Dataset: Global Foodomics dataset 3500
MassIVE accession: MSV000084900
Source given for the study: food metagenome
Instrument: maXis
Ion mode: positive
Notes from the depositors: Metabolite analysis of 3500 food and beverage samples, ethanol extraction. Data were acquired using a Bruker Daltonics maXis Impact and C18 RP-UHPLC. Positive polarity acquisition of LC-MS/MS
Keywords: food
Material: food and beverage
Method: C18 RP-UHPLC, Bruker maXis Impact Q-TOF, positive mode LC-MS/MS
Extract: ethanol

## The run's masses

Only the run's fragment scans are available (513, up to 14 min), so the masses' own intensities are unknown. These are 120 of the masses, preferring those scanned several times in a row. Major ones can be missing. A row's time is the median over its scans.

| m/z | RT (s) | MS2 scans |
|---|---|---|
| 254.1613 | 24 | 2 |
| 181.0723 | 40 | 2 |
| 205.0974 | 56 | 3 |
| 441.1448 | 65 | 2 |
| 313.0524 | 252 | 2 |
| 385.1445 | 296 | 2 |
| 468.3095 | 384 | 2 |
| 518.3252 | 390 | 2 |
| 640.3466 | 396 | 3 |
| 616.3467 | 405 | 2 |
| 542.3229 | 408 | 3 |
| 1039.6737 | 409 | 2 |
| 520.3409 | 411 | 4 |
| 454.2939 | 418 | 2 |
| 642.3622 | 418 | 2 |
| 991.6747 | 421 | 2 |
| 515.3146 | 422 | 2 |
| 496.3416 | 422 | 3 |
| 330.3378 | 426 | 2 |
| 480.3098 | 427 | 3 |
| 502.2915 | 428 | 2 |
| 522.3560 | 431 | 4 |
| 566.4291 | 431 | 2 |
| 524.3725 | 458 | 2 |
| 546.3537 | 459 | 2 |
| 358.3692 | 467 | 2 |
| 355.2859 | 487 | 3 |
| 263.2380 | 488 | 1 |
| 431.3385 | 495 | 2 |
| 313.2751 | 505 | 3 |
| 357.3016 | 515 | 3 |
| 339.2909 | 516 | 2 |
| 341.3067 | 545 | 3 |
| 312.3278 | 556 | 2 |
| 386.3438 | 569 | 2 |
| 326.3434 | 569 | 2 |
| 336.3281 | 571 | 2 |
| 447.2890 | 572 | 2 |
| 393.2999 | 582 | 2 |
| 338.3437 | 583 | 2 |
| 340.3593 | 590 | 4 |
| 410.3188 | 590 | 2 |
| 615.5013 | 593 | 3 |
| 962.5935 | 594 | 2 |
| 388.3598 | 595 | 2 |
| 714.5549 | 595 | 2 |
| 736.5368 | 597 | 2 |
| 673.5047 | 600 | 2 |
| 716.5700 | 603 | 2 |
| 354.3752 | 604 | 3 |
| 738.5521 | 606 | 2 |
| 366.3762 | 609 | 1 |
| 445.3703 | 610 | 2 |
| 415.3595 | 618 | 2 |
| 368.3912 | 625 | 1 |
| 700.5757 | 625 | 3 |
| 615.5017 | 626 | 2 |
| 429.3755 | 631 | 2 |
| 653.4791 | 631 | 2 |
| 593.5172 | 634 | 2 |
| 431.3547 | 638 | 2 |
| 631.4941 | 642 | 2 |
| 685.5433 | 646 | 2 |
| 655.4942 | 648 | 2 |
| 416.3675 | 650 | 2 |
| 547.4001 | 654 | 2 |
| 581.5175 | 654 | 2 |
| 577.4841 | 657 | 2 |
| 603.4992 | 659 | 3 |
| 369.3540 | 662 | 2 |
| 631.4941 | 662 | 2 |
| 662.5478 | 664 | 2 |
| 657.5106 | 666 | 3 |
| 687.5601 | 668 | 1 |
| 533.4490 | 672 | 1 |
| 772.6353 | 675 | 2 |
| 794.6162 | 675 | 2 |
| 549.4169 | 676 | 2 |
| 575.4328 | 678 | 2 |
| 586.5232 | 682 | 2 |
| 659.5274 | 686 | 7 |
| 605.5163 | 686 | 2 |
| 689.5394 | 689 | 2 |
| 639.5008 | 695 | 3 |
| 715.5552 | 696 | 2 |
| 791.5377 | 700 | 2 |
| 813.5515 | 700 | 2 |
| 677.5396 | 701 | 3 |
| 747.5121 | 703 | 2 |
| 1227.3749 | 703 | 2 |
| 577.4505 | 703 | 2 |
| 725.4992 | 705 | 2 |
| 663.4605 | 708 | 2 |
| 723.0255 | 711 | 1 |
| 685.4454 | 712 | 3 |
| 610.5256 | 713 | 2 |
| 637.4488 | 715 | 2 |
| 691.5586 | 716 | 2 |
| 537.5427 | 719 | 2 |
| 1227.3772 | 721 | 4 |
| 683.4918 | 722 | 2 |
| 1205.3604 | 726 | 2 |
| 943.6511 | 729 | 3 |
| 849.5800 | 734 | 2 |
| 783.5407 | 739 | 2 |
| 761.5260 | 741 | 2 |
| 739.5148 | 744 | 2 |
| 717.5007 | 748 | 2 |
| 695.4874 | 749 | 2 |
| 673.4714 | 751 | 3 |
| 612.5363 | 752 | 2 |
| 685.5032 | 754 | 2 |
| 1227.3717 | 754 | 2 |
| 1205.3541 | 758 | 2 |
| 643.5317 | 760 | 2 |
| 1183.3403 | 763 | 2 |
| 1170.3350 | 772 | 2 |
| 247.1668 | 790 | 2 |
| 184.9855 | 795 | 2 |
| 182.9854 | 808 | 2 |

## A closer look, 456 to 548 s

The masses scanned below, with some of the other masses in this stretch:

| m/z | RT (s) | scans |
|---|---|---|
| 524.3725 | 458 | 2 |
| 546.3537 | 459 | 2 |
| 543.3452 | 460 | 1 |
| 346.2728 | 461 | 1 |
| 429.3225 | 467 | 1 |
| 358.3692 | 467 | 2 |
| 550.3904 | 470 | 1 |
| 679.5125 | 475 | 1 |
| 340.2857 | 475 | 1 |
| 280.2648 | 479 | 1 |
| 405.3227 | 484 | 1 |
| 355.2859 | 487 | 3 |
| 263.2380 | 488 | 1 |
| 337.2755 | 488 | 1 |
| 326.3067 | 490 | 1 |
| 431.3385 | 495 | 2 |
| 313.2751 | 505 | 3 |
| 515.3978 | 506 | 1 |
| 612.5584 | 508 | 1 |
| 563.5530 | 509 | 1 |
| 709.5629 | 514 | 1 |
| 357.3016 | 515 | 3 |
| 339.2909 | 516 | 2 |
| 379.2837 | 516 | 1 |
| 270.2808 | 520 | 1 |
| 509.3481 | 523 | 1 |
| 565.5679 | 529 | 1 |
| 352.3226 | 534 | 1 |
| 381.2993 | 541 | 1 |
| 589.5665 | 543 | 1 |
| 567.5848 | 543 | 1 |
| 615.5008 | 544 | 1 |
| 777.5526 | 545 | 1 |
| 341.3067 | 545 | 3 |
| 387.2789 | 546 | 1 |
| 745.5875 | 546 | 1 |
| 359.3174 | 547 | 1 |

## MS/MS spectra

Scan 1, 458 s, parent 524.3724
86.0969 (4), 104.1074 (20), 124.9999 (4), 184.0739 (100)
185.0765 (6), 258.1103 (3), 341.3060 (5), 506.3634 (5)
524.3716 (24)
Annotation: Peaks explained: 506.3634 C26H53NO6P+, 184.0739 C5H15NO4P+, 104.1074 C5H14NO+. [M+H]+ of LPC 18:0, C26H54NO7P (rule-based lipid annotation). Branching and the place of the chain on the backbone are not determined.

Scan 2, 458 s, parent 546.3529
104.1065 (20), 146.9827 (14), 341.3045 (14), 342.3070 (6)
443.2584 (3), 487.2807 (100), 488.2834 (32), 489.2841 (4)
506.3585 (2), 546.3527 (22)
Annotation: Appears at about the same time as scan 1, and together they fit one molecule, C26H54NO7P, as [M+H]+ there and [M+Na]+ here. Neutral losses: C3H9N (trimethylamine) to 487.2807. Characteristic ions: 104.1065 choline. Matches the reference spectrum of LPC 18:0: C26H54NO7P, ion [M+Na]+. Compound class: lysophosphatidylcholine.

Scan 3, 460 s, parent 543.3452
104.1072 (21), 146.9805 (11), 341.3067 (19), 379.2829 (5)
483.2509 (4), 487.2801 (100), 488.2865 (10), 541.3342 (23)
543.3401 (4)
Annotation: Neutral losses: C4H8 to 487.2801. Tentatively the lipid LPS 18:0 (C24H48NO9P, [M+NH4]+). This ion alone may not settle the call.

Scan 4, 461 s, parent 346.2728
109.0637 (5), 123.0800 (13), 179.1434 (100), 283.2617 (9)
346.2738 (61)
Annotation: Probably NAE 18:2, C20H37NO2, as [M+Na]+. This ion alone may not settle the call.

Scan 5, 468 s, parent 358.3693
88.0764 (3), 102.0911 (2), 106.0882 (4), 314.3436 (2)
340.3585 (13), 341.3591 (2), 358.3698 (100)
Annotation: Peaks explained: 340.3585 C22H46NO+, 314.3436 C20H44NO+. The ion is C22H48NO2+.

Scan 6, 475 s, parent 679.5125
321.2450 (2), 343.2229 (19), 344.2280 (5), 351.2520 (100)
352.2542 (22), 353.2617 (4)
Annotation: Tentative composition C38H72NaO8+. This ion alone may not settle the call.

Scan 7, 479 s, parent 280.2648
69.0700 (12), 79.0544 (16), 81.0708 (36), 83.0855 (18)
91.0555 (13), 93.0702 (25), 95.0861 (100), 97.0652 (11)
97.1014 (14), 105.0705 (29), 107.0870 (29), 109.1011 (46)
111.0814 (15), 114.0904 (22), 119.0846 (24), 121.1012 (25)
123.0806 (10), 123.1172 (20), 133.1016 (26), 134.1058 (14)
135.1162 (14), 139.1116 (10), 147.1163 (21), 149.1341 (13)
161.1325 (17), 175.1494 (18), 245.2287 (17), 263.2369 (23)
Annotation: Neutral losses: NH3 to 263.2369, H2O + NH3 to 245.2287. Fragments: 109.1011 C8H13+, 107.0870 C8H11+, 95.0861 C7H11+, 81.0708 C6H9+. Tentatively the lipid FA 18:2 amide (C18H33NO, [M+H]+).

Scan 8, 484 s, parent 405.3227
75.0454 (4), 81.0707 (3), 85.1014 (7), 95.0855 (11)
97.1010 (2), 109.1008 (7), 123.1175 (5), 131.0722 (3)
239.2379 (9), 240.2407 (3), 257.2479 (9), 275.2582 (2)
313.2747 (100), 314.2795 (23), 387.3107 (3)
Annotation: Peaks explained: 313.2747 C19H37O3+, 239.2379 C16H31O+, 95.0855 C7H11+. [M+H]+ of C22H44O6; a weak lead is [3-(2,3-dihydroxypropoxy)-2-hydroxypropyl] hexadecanoate, CCCCCCCCCCCCCCCC(=O)OCC(O)COCC(O)CO or something close to it. Likely class: Glycerolipids.
Chance of each structure for C22H44O6 [M+H]+: [3-(2,3-dihydroxypropoxy)-2-hydroxypropyl] hexadecanoate, CCCCCCCCCCCCCCCC(=O)OCC(O)COCC(O)CO: 0.29 | CCCCCCCCCCCCCCCC(=O)OC(CO)COCC(O)CO (in silico): 0.03 | not listed: 0.68

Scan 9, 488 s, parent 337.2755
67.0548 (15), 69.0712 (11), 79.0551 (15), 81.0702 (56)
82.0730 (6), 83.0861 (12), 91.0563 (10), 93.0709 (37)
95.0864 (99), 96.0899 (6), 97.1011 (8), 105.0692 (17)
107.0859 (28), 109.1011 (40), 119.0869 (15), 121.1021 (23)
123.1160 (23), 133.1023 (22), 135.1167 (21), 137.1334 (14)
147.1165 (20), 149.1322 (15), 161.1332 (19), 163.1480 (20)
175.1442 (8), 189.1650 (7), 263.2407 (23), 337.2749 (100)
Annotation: Assigned product ions: 95.0864 C7H11+, 81.0702 C6H9+. Likely formula C21H38O4 ([M+H-H2O]+, ion C21H37O3+).

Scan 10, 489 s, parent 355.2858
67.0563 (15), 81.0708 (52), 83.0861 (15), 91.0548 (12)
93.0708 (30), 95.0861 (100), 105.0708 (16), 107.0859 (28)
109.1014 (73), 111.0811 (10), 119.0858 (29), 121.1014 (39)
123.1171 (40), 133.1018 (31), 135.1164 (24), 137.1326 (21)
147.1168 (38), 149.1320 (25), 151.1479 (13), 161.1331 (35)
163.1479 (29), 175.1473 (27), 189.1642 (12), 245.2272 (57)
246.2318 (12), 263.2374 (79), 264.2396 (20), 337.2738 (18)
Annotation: Elutes with scan 9, and the two masses fit one molecule, C21H38O4, as [M+H-H2O]+ there and [M+H]+ here. So this ion is probably C21H39O4+.

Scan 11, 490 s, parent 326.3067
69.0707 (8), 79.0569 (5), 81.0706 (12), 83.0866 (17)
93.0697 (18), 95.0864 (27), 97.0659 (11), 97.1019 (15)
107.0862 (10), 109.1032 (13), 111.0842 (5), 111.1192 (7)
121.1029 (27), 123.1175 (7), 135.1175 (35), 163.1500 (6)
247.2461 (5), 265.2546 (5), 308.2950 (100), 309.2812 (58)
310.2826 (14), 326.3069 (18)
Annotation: Neutral losses: NH3 to 309.2812, H2O to 308.2950. Fragments: 309.2812 C20H37O2+, 308.2950 C20H38NO+, 135.1175 C10H15+, 95.0864 C7H11+. Tentatively the lipid NAE 18:1 (C20H39NO2, [M+H]+).

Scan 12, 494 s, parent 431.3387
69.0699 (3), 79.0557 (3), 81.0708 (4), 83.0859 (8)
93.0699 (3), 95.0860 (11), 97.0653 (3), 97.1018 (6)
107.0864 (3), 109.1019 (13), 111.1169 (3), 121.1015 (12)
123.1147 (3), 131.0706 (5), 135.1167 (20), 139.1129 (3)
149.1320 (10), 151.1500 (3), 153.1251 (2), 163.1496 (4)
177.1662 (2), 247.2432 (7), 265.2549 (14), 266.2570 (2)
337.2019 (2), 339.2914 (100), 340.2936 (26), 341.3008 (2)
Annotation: Peaks explained: 339.2914 C21H39O3+, 265.2549 C18H33O+, 135.1167 C10H15+, 121.1015 C9H13+, 109.1019 C8H13+, 95.0860 C7H11+. Likely formula C24H46O6 ([M+H]+, ion C24H47O6+). Likely class: Glycerolipids.
Chance of each structure for C24H46O6 [M+H]+: Diglyceryl monooleate, CCCCCCCCC=CCCCCCCCC(=O)OCC(O)COCC(O)CO: 0.18 | [2-(2,3-dihydroxypropoxy)-3-hydroxypropyl] octadec-9-enoate, CCCCCCCCC=CCCCCCCCC(=O)OCC(CO)OCC(O)CO: 0.15 | CCCCCCCCC=CCCCCCCCC(=O)OC(CO)COCC(O)CO: 0.10 | not listed: 0.57

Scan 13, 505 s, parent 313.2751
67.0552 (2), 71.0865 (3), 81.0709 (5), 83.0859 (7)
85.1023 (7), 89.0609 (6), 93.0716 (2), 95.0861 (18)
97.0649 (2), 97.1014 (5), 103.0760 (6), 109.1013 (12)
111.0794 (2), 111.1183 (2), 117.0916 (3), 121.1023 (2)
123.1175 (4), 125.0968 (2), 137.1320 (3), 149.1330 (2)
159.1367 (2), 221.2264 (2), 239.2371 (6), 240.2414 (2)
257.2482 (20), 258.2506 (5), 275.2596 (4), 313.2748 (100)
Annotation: Fragments: 257.2482 C16H33O2+, 109.1013 C8H13+, 95.0861 C7H11+. The ion is C19H37O3+.

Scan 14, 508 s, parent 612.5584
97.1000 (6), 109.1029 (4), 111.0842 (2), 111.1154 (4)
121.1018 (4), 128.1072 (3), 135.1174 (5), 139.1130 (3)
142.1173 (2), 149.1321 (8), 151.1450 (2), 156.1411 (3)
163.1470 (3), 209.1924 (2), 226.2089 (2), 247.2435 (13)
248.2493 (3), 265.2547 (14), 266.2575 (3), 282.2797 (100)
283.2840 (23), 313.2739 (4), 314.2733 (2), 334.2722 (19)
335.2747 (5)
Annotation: Assigned product ions: 282.2797 C18H36NO+, 265.2547 C18H33O+, 247.2435 C18H31+. Tentative composition C37H74NO5+.

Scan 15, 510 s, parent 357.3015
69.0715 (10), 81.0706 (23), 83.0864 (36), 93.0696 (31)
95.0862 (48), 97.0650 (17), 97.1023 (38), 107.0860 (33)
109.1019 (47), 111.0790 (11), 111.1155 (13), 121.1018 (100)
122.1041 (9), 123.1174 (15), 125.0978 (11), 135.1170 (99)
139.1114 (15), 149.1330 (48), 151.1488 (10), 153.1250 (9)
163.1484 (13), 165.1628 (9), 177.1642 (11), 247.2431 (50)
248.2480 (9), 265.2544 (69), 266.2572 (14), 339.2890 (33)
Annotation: Lipid MG 18:1 (C21H40O4, [M+H]+), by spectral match. (monoacylglycerol)

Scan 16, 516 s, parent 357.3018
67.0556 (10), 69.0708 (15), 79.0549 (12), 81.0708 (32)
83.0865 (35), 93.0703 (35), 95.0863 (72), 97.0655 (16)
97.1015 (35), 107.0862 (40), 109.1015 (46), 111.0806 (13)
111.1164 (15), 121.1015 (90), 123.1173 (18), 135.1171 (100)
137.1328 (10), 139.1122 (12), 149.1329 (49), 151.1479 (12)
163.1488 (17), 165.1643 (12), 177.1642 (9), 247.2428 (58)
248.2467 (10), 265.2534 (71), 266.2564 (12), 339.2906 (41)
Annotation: Fragment formulas: 265.2534 C18H33O+, 247.2428 C18H31+, 149.1329 C11H17+, 135.1171 C10H15+, 121.1015 C9H13+, 95.0863 C7H11+. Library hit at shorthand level: MG 18:1 | C21H40O4 | [M+H]+. Class: monoacylglycerol.

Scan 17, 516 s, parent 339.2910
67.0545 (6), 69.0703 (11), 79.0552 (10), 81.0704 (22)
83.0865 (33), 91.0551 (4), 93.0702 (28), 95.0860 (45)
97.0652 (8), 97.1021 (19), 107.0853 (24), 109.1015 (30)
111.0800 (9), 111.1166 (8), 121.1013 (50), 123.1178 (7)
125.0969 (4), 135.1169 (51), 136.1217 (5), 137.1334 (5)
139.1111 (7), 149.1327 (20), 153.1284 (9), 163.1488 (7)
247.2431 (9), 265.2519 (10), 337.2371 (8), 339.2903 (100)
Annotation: Elutes with scan 15, and the two masses fit one molecule, C21H40O4, as [M+H]+ there and [M+H-H2O]+ here. The ion is then C21H39O3+.

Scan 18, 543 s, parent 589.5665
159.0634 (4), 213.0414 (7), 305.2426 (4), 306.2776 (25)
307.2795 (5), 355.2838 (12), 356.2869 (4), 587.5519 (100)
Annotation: The ion is C36H74N2NaO2+. A better scan would help confirm this.

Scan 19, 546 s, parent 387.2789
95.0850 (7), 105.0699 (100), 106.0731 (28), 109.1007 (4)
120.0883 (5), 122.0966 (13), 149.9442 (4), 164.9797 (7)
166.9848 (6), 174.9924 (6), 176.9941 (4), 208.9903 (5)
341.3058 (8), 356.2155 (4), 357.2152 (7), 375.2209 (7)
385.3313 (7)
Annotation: Low-mass fragments fit 122.0966 C8H12N+, 105.0699 C8H9+. Formula: undetermined. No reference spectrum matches.

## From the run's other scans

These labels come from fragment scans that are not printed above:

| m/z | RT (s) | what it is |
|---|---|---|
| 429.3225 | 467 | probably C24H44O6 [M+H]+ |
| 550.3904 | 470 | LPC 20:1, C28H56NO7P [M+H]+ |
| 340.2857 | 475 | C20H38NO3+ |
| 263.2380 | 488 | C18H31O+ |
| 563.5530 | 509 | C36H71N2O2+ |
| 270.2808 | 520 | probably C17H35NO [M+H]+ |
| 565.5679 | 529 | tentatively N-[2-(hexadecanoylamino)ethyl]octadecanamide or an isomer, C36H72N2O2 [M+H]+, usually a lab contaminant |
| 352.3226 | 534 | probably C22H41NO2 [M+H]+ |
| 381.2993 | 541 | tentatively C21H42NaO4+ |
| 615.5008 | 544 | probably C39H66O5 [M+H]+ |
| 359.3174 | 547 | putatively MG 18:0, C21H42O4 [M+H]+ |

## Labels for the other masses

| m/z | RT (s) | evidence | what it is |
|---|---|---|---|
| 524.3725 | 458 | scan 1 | LPC 18:0, C26H54NO7P [M+H]+ |
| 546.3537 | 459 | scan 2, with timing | probably [M+Na]+ of the molecule that gives 524.3725 (LPC 18:0) |
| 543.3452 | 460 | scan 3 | tentatively LPS 18:0, C24H48NO9P [M+NH4]+ |
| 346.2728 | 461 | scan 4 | likely NAE 18:2, C20H37NO2 [M+Na]+ |
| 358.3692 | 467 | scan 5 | C22H48NO2+ |
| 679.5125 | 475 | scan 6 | tentatively C38H72NaO8+ |
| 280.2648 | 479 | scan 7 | tentatively FA 18:2 amide, C18H33NO [M+H]+ |
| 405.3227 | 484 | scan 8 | tentatively [3-(2,3-dihydroxypropoxy)-2-hydroxypropyl] hexadecanoate or an isomer, C22H44O6 [M+H]+, usually a lab contaminant |
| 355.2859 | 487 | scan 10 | probably C21H38O4 [M+H]+ |
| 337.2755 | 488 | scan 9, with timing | probably [M+H-H2O]+ of the molecule that gives 355.2859 (C21H38O4) |
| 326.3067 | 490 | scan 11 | tentatively NAE 18:1, C20H39NO2 [M+H]+ |
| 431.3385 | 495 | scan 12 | probably C24H46O6 [M+H]+ |
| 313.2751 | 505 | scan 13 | C19H37O3+ |
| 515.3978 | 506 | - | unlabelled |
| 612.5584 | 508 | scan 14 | tentatively C37H74NO5+ |
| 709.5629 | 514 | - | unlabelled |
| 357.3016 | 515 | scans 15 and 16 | putatively MG 18:1, C21H40O4 [M+H]+ |
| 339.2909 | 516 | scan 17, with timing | probably [M+H-H2O]+ of the molecule that gives 357.3016 (putatively MG 18:1) |
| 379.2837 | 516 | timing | probably [M+Na]+ of the molecule that gives 357.3016 (putatively MG 18:1) |
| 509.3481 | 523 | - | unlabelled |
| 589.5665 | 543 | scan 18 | probably C36H74N2NaO2+ |
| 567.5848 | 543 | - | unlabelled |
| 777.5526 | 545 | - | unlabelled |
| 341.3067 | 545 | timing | probably [M+H-H2O]+ of the molecule that gives 359.3174 (putatively MG 18:0) |
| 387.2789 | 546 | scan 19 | unlabelled |
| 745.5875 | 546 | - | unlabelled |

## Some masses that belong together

- At 458 s, 2 masses probably come from one molecule, LPC 18:0 (C26H54NO7P): 524.3725 [M+H]+ and 546.3537 [M+Na]+.
- At 487 s, 2 masses probably come from one molecule, C21H38O4: 355.2859 [M+H]+ and 337.2755 [M+H-H2O]+.
- At 515 s, 3 masses probably come from one molecule, putatively MG 18:1 (C21H40O4): 357.3016 [M+H]+, 379.2837 [M+Na]+ and 339.2909 [M+H-H2O]+.
- At 547 s, 2 masses probably come from one molecule, putatively MG 18:0 (C21H42O4): 359.3174 [M+H]+ and 341.3067 [M+H-H2O]+.